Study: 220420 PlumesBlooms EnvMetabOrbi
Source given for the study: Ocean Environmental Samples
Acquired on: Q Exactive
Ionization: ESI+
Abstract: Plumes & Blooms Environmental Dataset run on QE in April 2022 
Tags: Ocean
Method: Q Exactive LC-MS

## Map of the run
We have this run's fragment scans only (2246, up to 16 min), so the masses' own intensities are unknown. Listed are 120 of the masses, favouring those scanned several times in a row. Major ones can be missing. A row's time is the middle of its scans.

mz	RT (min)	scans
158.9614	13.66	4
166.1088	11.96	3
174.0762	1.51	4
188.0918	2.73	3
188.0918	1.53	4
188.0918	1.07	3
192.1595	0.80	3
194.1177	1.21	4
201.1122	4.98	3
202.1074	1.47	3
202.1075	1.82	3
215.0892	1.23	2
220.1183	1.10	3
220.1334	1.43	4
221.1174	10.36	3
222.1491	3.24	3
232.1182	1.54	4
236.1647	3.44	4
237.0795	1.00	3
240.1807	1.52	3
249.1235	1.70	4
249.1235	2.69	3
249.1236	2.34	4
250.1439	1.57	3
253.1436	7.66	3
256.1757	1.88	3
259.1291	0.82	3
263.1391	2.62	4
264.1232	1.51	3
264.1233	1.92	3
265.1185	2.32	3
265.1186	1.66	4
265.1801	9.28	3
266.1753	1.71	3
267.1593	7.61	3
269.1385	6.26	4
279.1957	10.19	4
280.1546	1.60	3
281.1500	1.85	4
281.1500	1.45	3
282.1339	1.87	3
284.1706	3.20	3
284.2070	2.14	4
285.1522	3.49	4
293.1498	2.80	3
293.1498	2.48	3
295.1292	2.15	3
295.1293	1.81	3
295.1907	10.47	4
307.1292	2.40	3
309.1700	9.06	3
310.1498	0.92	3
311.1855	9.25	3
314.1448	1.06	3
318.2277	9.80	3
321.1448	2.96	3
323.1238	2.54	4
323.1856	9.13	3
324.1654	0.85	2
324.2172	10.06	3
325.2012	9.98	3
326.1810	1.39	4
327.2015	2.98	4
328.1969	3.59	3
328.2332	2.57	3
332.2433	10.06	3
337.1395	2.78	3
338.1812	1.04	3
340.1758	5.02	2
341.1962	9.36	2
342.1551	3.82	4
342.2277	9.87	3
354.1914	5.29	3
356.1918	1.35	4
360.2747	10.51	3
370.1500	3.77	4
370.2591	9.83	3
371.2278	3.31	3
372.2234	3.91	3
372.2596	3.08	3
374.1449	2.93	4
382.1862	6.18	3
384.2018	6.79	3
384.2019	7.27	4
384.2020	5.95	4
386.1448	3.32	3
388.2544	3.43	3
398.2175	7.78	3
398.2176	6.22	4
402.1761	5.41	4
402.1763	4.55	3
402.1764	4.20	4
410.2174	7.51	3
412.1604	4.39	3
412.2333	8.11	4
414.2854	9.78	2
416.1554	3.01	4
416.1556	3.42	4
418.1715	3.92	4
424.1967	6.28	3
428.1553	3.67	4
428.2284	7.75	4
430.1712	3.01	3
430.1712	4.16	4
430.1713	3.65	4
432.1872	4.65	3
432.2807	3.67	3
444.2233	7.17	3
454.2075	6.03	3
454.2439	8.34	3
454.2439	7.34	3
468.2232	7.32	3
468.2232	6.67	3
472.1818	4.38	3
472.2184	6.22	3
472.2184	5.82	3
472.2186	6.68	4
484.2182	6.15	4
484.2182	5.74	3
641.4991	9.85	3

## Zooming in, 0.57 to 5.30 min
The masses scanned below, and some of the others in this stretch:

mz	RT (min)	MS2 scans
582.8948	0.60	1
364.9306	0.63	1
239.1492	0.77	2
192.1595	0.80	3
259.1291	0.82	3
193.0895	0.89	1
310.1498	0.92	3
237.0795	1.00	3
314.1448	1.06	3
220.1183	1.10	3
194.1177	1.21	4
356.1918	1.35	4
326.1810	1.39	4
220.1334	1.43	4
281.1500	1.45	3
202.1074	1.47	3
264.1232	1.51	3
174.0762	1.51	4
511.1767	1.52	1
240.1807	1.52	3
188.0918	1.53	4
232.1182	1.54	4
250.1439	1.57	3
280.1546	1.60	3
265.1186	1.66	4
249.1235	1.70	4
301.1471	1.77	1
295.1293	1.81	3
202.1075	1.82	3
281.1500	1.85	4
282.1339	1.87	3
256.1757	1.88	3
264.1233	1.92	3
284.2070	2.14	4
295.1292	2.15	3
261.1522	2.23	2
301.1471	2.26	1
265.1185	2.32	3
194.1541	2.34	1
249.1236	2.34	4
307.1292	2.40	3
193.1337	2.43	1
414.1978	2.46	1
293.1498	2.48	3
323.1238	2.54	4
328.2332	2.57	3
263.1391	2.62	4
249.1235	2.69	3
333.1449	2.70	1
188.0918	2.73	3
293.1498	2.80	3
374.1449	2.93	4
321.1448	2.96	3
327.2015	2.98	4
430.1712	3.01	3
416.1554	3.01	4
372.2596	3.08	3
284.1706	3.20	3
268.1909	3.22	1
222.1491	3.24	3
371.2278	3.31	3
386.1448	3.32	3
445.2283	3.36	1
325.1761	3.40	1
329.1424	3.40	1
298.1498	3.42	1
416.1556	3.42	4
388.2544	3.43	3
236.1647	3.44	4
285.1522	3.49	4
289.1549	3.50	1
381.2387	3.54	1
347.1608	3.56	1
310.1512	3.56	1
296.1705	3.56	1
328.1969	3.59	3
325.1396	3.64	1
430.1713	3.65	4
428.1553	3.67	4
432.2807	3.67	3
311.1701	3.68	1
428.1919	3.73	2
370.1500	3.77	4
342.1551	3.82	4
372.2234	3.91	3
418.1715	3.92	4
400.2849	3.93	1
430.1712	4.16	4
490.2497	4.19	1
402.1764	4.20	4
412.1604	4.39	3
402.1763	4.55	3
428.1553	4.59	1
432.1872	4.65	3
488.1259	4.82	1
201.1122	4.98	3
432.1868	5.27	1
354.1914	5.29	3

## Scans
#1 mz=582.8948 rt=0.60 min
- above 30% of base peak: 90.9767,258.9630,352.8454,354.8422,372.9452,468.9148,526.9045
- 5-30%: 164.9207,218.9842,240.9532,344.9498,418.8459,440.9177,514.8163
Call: Reads as inorganic or metal-containing ion.

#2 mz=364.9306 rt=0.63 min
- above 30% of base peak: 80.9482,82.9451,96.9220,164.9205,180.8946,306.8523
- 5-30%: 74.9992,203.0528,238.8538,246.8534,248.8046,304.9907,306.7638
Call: Reads as inorganic or metal-containing ion.

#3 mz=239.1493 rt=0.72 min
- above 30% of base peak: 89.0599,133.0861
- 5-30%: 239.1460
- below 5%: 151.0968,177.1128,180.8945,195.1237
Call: Likely pentaethylene glycol, OCCOCCOCCOCCOCCO (C10H22O6, [M+H]+).
Peak assignments: m/z 89.0599 C4H9O2+ (piece *CCOCCO); m/z 133.0861 C6H13O3+ (piece *CCOCCOCCO)
Chance of each structure for C10H22O6 [M+H]+: 0.90 pentaethylene glycol, OCCOCCOCCOCCOCCO; 0.10 something else

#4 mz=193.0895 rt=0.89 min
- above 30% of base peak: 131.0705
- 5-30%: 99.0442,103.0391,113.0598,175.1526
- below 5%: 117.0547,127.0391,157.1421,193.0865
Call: Ion C8H17O3S+, likely [M]+ of C8H17O3S; structure open.
Peak assignments: m/z 99.0442 C5H7O2+; m/z 103.0391 C4H7O3+ loss of C4H10S; m/z 113.0598 C6H9O2+; m/z 131.0705 C6H11O3+ loss of C2H6S
Chance of each structure for C8H17O3S [M]+: 0.14 COC(=O)CC(O)CC[S+](C)C (in silico); 0.86 something else

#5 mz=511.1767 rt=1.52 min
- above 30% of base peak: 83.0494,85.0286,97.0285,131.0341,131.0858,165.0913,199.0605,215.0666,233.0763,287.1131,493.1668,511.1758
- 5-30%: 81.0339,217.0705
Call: Losses from the precursor: H2O to 493.1668. Fragments with one fitting formula: 165.0913 C10H13O2+, 131.0858 C10H11+, 131.0341 C5H7O4+, 97.0285 C5H5O2+, 85.0286 C4H5O2+, 83.0494 C5H7O+, 81.0339 C5H5O+. Formula: undetermined. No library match.

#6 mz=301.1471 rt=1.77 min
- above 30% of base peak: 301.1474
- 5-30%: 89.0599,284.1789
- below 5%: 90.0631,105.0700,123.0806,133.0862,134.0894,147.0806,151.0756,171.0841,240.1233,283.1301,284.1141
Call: Fragments with one fitting formula: 151.0756 C9H11O2+, 133.0862 C6H13O3+, 123.0806 C8H11O+, 105.0700 C8H9+, 89.0599 C4H9O2+. Formula: undetermined. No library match.

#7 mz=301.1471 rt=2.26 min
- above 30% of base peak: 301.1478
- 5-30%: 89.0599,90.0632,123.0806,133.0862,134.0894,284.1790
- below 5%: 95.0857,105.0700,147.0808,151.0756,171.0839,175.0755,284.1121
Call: Fragments with one fitting formula: 151.0756 C9H11O2+, 133.0862 C6H13O3+, 123.0806 C8H11O+, 105.0700 C8H9+, 95.0857 C7H11+, 89.0599 C4H9O2+. Formula: undetermined. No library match.

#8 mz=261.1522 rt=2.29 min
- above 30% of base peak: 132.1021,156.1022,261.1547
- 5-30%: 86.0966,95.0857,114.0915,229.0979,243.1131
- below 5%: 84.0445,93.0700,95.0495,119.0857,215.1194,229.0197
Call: Fragments with one fitting formula: 132.1021 C6H14NO2+, 95.0857 C7H11+. Formula: undetermined. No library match.

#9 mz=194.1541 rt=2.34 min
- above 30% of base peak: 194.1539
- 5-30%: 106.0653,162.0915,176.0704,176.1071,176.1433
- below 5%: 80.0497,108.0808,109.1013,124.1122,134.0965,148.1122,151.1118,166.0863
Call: Ion C12H20NO+, likely [M+H]+ of C12H19NO; structure open.
Peak assignments: m/z 80.0497 C5H6N+; m/z 106.0653 C7H8N+ loss of C5H12O; m/z 108.0808 C7H10N+ loss of C5H10O; m/z 109.1013 C8H13+ loss of C4H7NO; m/z 124.1122 C8H14N+ loss of C4H6O; m/z 134.0965 C9H12N+ loss of C3H8O; m/z 148.1122 C10H14N+ loss of C2H6O; m/z 151.1118 C10H15O+ loss of C2H5N; m/z 176.1433 C12H18N+ loss of H2O; m/z 194.1539 C12H20NO+ (precursor)

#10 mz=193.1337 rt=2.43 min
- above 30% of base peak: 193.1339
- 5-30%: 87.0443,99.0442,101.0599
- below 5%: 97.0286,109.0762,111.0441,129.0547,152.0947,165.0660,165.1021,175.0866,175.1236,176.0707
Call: Tentative composition C11H17N2O+.

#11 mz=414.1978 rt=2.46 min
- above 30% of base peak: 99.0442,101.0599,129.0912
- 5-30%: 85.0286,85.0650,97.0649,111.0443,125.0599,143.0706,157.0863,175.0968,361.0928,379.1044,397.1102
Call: Tentative composition C16H32NO11+.
Peak assignments: m/z 85.0286 C4H5O2+; m/z 85.0650 C5H9O+; m/z 97.0649 C6H9O+; m/z 99.0442 C5H7O2+; m/z 101.0599 C5H9O2+; m/z 111.0443 C6H7O2+; m/z 125.0599 C7H9O2+; m/z 129.0912 C7H13O2+; m/z 143.0706 C7H11O3+; m/z 157.0863 C8H13O3+; m/z 175.0968 C8H15O4+

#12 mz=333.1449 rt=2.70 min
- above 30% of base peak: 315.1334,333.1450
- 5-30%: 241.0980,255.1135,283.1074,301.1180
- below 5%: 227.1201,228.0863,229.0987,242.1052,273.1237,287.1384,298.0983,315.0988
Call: Ion C17H21N2O5+, likely [M+H]+ of C17H20N2O5; structure open.
Peak assignments: m/z 228.0863 C10H14NO5+; m/z 241.0980 C14H13N2O2+ loss of C3H8O3; m/z 242.1052 C14H14N2O2+•; m/z 255.1135 C15H15N2O2+ loss of C2H6O3; m/z 273.1237 C15H17N2O3+ loss of C2H4O2; m/z 283.1074 C16H15N2O3+; m/z 287.1384 C16H19N2O3+ loss of CH2O2; m/z 301.1180 C16H17N2O4+ loss of CH4O; m/z 315.1334 C17H19N2O4+ loss of H2O; m/z 333.1450 C17H21N2O5+ (precursor)

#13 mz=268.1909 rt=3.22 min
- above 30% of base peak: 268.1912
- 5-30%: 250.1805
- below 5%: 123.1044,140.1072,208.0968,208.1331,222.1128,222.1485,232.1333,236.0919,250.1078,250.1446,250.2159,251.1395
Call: Ion C15H26NO3+, likely [M+H]+ of C15H25NO3; structure open.
Peak assignments: m/z 140.1072 C8H14NO+; m/z 208.1331 C12H18NO2+ loss of C3H8O; m/z 222.1485 C13H20NO2+ loss of C2H6O; m/z 250.1805 C15H24NO2+ loss of H2O; m/z 268.1912 C15H26NO3+ (precursor)

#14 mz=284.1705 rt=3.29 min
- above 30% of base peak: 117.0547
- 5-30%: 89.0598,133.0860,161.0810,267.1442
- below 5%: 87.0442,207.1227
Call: [M+NH4]+ of C11H22O7; best candidate, uncertain: COC(=O)COCCOCCOCCOCCO. Likely class: Carboxylic acids and derivatives.
Peak assignments: m/z 89.0598 C4H9O2+; m/z 117.0547 C5H9O3+; m/z 133.0860 C6H13O3+; m/z 267.1442 C11H23O7+ loss of NH3
Chance of each structure for C11H22O7 [M+NH4]+: 0.69 COC(=O)COCCOCCOCCOCCO; 0.31 something else

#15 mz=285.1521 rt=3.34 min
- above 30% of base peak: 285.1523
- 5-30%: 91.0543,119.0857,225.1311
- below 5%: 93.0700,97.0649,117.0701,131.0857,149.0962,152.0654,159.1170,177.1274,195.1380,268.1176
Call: Tentative composition C15H25O3S+.
Peak assignments: m/z 91.0543 C7H7+; m/z 93.0700 C7H9+; m/z 97.0649 C6H9O+; m/z 117.0701 C9H9+; m/z 119.0857 C9H11+; m/z 131.0857 C10H11+; m/z 149.0962 C10H13O+; m/z 152.0654 C9H12S+•; m/z 159.1170 C12H15+; m/z 177.1274 C12H17O+; m/z 195.1380 C12H19O2+ loss of C3H6OS; m/z 225.1311 C13H21OS+ loss of C2H4O2; m/z 285.1523 C15H25O3S+ (precursor)

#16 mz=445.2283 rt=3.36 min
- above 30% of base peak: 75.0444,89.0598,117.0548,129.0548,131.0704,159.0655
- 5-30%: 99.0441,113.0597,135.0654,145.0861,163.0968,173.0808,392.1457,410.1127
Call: Fragments with one fitting formula: 173.0808 C8H13O4+, 163.0968 C7H15O4+, 159.0655 C7H11O4+, 145.0861 C7H13O3+, 135.0654 C5H11O4+, 131.0704 C6H11O3+, 129.0548 C6H9O3+, 117.0548 C5H9O3+, 113.0597 C6H9O2+, 99.0441 C5H7O2+, 89.0598 C4H9O2+, 75.0444 C3H7O2+. Formula: undetermined. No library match.

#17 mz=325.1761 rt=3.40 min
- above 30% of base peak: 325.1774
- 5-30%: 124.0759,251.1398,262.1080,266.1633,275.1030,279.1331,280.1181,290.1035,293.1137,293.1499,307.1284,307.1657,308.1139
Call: Tentative composition C16H25N2O5+.
Peak assignments: m/z 124.0759 C7H10NO+; m/z 251.1398 C13H19N2O3+ loss of C3H6O2; m/z 262.1080 C14H16NO4+; m/z 266.1633 C14H22N2O3+•; m/z 280.1181 C14H18NO5+ loss of C2H7N; m/z 293.1499 C15H21N2O4+ loss of CH4O; m/z 307.1657 C16H23N2O4+ loss of H2O; m/z 325.1774 C16H25N2O5+ (precursor)

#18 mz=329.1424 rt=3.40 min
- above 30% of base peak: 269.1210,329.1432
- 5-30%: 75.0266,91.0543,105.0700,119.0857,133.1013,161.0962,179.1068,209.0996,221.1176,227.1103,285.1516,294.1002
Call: Losses from the precursor: CO2 to 285.1516, C2H4O2 to 269.1210. Fragments with one fitting formula: 133.1013 C10H13+, 119.0857 C9H11+, 105.0700 C8H9+, 91.0543 C7H7+. Tentative formulas, best first: C16H25O5S+ 0.35. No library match.

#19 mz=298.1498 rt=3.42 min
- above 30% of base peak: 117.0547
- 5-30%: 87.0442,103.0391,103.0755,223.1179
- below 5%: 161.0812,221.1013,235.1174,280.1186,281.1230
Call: [M+NH4]+ of C11H20O8; best candidate, uncertain: COC(=O)COCCOCCOCCOCC(=O)O. Likely class: Carboxylic acids and derivatives.
Peak assignments: m/z 87.0442 C4H7O2+; m/z 103.0391 C4H7O3+; m/z 103.0755 C5H11O2+; m/z 117.0547 C5H9O3+; m/z 161.0812 C7H13O4+; m/z 223.1179 C9H19O6+ loss of C2H5NO2; m/z 235.1174 C10H19O6+ loss of CH5NO2
Chance of each structure for C11H20O8 [M+NH4]+: 0.57 COC(=O)COCCOCCOCCOCC(=O)O; 0.43 something else

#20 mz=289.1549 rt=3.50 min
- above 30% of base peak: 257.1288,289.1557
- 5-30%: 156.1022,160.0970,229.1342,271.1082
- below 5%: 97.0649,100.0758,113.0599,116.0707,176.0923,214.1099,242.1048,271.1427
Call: [M+H]+ of C16H20N2O3; best candidate, uncertain: COC(=O)c1ccc(C)cc1C1=NC(C)(C(C)C)C(=O)N1.
Peak assignments: m/z 156.1022 C8H14NO2+; m/z 160.0970 C7H14NO3+; m/z 229.1342 C14H17N2O+ loss of C2H4O2; m/z 257.1288 C15H17N2O2+ loss of CH4O; m/z 289.1557 C16H21N2O3+ (precursor)
Chance of each structure for C16H20N2O3 [M+H]+: 0.59 COC(=O)c1ccc(C)cc1C1=NC(C)(C(C)C)C(=O)N1; 0.16 Imazamethabenz methyl (meta), COC(=O)c1cc(C)ccc1C1=NC(C)(C(C)C)C(=O)N1; 0.06 Rollipyrrole, C=CC1=C(C)C(=O)NC1(C=C1NC(=O)C(CC)=C1C)OC; 0.04 CCC1=C(C)C(=O)NC1=Cc1[nH]c(C)c(C(=O)OC)c1C; 0.15 something else

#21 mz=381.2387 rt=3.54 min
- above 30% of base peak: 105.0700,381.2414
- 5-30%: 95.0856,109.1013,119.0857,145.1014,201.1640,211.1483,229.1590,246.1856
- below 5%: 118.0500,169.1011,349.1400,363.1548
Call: Fragments with one fitting formula: 169.1011 C13H13+, 145.1014 C11H13+, 119.0857 C9H11+, 118.0500 C4H8NO3+, 109.1013 C8H13+, 105.0700 C8H9+, 95.0856 C7H11+. Tentative formulas, best first: C20H33N2O5+ 0.45. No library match.

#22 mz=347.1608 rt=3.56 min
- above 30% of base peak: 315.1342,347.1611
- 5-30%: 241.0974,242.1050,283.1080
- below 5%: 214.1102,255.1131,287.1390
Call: [M+H]+ of C18H22N2O5; a weak lead is COc1cc(-c2nc3c(n2O)C(=O)CC(C)(C)C3)cc(OC)c1OC or something close to it.
Peak assignments: m/z 241.0974 C14H13N2O2+; m/z 255.1131 C15H15N2O2+ loss of C3H8O3; m/z 283.1080 C16H15N2O3+; m/z 287.1390 C16H19N2O3+ loss of C2H4O2; m/z 315.1342 C17H19N2O4+ loss of CH4O; m/z 347.1611 C18H23N2O5+ (precursor)

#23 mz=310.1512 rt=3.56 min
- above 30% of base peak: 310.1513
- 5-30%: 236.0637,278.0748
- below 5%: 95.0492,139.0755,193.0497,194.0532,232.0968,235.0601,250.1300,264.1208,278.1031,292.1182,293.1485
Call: Losses from the precursor: C2H4O2 to 250.1300. Fragments with one fitting formula: 139.0755 C8H11O2+, 95.0492 C6H7O+. Formula: undetermined. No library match.

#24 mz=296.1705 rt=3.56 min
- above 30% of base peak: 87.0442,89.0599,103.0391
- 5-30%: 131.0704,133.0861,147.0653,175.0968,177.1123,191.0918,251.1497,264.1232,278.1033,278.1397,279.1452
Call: [M+NH4]+ of C12H22O7; best candidate, uncertain: 1,4,7,10,13,16-hexaoxacyclooctadecan-2-one, O=C1COCCOCCOCCOCCOCCO1.
Peak assignments: m/z 87.0442 C4H7O2+; m/z 89.0599 C4H9O2+; m/z 103.0391 C4H7O3+; m/z 131.0704 C6H11O3+; m/z 133.0861 C6H13O3+; m/z 147.0653 C6H11O4+; m/z 175.0968 C8H15O4+; m/z 177.1123 C8H17O4+; m/z 191.0918 C8H15O5+; m/z 251.1497 C11H23O6+ loss of CH3NO
Chance of each structure for C12H22O7 [M+NH4]+: 0.64 1,4,7,10,13,16-hexaoxacyclooctadecan-2-one, O=C1COCCOCCOCCOCCOCCO1; 0.36 something else

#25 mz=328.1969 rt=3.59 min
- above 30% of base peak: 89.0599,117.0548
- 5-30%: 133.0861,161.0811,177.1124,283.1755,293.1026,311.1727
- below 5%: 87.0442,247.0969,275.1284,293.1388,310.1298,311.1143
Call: [M+NH4]+ of C13H26O8; a weak lead is COC(=O)COCCOCCOCCOCCOCCO or something close to it.
Peak assignments: m/z 89.0599 C4H9O2+; m/z 117.0548 C5H9O3+; m/z 133.0861 C6H13O3+; m/z 161.0811 C7H13O4+; m/z 177.1124 C8H17O4+; m/z 283.1755 C12H27O7+ loss of CH3NO
Chance of each structure for C13H26O8 [M+NH4]+: 0.24 COC(=O)COCCOCCOCCOCCOCCO; 0.76 something else

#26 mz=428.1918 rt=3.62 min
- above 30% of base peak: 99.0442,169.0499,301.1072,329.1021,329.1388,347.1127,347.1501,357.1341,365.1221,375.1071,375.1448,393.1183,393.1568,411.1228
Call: Ion C20H30NO9+, likely [M+NH4]+ of C20H26O9; structure open.
Peak assignments: m/z 99.0442 C5H7O2+; m/z 169.0499 C8H9O4+; m/z 301.1072 C17H17O5+; m/z 329.1021 C18H17O6+; m/z 329.1388 C19H21O5+; m/z 347.1127 C18H19O7+; m/z 347.1501 C19H23O6+; m/z 357.1341 C20H21O6+; m/z 375.1448 C20H23O7+ loss of 2 H2O + NH3

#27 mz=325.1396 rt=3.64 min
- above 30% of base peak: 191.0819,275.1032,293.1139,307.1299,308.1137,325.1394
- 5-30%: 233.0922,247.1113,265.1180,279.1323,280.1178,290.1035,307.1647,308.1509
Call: Likely Quinoxalinedione + 2Methyl +, Cc1cc2[nH]c(=O)c(=O)n(CC(O)C(O)C(O)CO)c2cc1C or a close isomer (C15H20N2O6, [M+H]+).
Peak assignments: m/z 191.0819 C10H11N2O2+; m/z 233.0922 C12H13N2O3+ loss of C3H8O3; m/z 265.1180 C13H17N2O4+ loss of C2H4O2; m/z 275.1032 C14H15N2O4+; m/z 280.1178 C14H18NO5+ loss of CH3NO; m/z 290.1035 C15H16NO5+ loss of H2O + NH3; m/z 293.1139 C14H17N2O5+ loss of CH4O; m/z 307.1299 C15H19N2O5+ loss of H2O; m/z 308.1137 C15H18NO6+ loss of NH3; m/z 325.1394 C15H21N2O6+ (precursor)
Chance of each structure for C15H20N2O6 [M+H]+: 0.26 Quinoxalinedione + 2Methyl +, Cc1cc2[nH]c(=O)c(=O)n(CC(O)C(O)C(O)CO)c2cc1C; 0.74 something else

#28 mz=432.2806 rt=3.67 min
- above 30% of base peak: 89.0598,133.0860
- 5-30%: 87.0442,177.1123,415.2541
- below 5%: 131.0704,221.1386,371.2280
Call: Likely Nonaethylene glycol, OCCOCCOCCOCCOCCOCCOCCOCCOCCO (C18H38O10, [M+NH4]+). Likely class: Organooxygen compounds.
Peak assignments: m/z 87.0442 C4H7O2+; m/z 89.0598 C4H9O2+ (piece *CCOCCO); m/z 133.0860 C6H13O3+ (piece *CCOCCOCCO); m/z 177.1123 C8H17O4+ (piece *CCOCCOCCOCCO); m/z 415.2541 C18H39O10+ loss of NH3
Chance of each structure for C18H38O10 [M+NH4]+: 0.88 Nonaethylene glycol, OCCOCCOCCOCCOCCOCCOCCOCCOCCO; 0.12 something else

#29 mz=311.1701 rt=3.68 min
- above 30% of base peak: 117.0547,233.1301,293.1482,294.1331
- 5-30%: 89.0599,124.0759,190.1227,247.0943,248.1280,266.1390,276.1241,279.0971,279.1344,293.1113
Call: Ion C13H27O8+, likely [M+H]+ of C13H26O8; structure open.

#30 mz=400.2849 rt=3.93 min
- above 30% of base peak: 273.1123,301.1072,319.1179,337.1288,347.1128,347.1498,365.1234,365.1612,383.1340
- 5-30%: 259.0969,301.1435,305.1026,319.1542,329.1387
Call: The ion is C25H38NO3+. A better scan would help confirm this. Much of the strong signal is not assigned to this ion.

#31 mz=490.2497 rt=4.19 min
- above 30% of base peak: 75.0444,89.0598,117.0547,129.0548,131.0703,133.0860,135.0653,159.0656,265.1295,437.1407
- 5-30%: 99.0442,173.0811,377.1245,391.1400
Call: Ion C19H40NO13+, likely [M+NH4]+ of C19H36O13; structure open.
Peak assignments: m/z 75.0444 C3H7O2+; m/z 89.0598 C4H9O2+; m/z 99.0442 C5H7O2+; m/z 117.0547 C5H9O3+; m/z 129.0548 C6H9O3+; m/z 131.0703 C6H11O3+; m/z 133.0860 C6H13O3+; m/z 135.0653 C5H11O4+; m/z 159.0656 C7H11O4+; m/z 173.0811 C8H13O4+

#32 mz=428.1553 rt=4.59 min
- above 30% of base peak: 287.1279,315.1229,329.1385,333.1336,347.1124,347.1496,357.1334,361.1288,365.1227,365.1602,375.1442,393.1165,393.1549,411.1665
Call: Ion C19H26NO10+, likely [M+NH4]+ of C19H22O10; structure open.
Peak assignments: m/z 287.1279 C17H19O4+; m/z 315.1229 C18H19O5+; m/z 333.1336 C18H21O6+ loss of CH5NO4; m/z 347.1124 C18H19O7+; m/z 365.1227 C18H21O8+ loss of CH5NO2

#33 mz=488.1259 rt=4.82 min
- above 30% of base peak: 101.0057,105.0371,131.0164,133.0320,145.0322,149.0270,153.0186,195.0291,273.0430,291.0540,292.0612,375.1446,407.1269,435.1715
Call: Formula: undetermined. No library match.

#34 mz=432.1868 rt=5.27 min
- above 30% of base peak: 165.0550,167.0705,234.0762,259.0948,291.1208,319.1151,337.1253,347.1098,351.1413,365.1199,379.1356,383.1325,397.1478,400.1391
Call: The ion is C19H30NO10+. A better scan would help confirm this.

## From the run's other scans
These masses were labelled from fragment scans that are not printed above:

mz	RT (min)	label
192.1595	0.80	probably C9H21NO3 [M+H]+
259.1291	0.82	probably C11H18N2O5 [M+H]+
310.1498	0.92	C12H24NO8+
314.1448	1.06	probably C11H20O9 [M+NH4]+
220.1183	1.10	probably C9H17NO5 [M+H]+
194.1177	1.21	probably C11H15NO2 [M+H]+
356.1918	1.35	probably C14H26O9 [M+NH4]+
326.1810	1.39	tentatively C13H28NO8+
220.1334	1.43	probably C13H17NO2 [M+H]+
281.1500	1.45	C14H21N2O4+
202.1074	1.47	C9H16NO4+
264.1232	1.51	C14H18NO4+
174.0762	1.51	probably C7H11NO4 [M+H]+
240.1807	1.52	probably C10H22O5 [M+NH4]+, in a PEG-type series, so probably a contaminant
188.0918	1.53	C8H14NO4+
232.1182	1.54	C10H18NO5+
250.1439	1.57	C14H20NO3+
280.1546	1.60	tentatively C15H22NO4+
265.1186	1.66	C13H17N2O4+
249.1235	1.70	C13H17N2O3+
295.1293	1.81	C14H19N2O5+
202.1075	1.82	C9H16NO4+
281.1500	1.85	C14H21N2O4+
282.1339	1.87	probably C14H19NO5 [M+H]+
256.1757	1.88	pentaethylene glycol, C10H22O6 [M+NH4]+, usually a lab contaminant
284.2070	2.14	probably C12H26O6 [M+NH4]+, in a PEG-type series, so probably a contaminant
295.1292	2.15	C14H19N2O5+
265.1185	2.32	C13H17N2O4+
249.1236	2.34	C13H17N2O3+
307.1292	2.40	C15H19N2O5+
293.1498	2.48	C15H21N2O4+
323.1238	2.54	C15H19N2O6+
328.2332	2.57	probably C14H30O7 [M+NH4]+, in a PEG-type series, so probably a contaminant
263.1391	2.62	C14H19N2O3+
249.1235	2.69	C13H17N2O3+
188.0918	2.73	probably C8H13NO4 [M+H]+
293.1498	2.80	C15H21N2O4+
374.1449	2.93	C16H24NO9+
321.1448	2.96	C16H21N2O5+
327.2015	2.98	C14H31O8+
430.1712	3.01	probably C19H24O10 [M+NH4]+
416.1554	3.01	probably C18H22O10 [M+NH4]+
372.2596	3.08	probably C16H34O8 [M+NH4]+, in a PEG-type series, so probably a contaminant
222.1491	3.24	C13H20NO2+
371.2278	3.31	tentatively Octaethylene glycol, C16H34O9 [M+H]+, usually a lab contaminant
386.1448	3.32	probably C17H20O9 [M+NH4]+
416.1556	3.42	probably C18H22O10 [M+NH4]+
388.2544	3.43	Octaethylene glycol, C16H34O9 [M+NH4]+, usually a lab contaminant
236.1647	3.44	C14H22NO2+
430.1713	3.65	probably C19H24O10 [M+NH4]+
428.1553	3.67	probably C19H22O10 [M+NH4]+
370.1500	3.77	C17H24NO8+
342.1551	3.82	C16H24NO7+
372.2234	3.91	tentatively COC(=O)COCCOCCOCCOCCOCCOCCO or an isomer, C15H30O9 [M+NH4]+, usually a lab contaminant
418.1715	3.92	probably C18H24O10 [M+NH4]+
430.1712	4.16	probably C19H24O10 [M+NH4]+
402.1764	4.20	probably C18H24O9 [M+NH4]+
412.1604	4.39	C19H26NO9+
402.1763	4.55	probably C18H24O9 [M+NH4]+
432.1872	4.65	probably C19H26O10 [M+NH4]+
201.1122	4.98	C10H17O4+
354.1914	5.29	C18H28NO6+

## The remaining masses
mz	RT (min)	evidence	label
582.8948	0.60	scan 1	probably an inorganic or metal-containing ion
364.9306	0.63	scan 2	probably an inorganic or metal-containing ion
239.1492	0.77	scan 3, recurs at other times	likely pentaethylene glycol, C10H22O6 [M+H]+, usually a lab contaminant (perhaps background, or a peak's tail)
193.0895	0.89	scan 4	probably C8H17O3S [M]+
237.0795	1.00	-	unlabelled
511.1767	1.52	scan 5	unlabelled
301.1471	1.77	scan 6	unlabelled
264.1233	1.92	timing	probably [M+H-H2O]+ of the molecule that gives 282.1339 (C14H19NO5)
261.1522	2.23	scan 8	unlabelled
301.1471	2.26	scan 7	unlabelled
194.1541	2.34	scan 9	probably C12H19NO [M+H]+
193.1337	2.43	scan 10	tentatively C11H17N2O+
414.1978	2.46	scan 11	tentatively C16H32NO11+
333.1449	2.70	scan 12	probably C17H20N2O5 [M+H]+
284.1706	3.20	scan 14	tentatively COC(=O)COCCOCCOCCOCCO, C11H22O7 [M+NH4]+, usually a lab contaminant
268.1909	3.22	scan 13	probably C15H25NO3 [M+H]+
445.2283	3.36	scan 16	unlabelled
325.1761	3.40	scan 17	tentatively C16H25N2O5+
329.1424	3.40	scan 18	unlabelled
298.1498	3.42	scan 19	tentatively COC(=O)COCCOCCOCCOCC(=O)O, C11H20O8 [M+NH4]+, usually a lab contaminant
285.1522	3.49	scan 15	tentatively C15H25O3S+
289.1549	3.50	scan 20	tentatively COC(=O)c1ccc(C)cc1C1=NC(C)(C(C)C)C(=O)N1, C16H20N2O3 [M+H]+
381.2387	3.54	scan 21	unlabelled
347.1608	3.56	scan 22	tentatively COc1cc(-c2nc3c(n2O)C(=O)CC(C)(C)C3)cc(OC)c1OC or an isomer, C18H22N2O5 [M+H]+
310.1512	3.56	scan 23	unlabelled
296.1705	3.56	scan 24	tentatively 1,4,7,10,13,16-hexaoxacyclooctadecan-2-one, C12H22O7 [M+NH4]+, usually a lab contaminant
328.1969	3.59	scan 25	tentatively COC(=O)COCCOCCOCCOCCOCCO or an isomer, C13H26O8 [M+NH4]+, usually a lab contaminant
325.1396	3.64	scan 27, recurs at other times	likely Quinoxalinedione + 2Methyl + or an isomer, C15H20N2O6 [M+H]+ (perhaps background, or a peak's tail)
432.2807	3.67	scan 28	likely Nonaethylene glycol, C18H38O10 [M+NH4]+, usually a lab contaminant
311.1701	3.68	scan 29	probably C13H26O8 [M+H]+
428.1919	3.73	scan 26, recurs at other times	probably C20H26O9 [M+NH4]+ (perhaps background, or a peak's tail)
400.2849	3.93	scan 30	probably C25H38NO3+ (the spectrum may be mixed)
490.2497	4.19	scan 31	probably C19H36O13 [M+NH4]+
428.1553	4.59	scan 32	probably C19H22O10 [M+NH4]+
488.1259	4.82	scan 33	unlabelled
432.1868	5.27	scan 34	probably C19H30NO10+

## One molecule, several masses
- At 1.87 min, 2 masses probably come from one molecule, C14H19NO5: 282.1339 [M+H]+ and 264.1233 [M+H-H2O]+.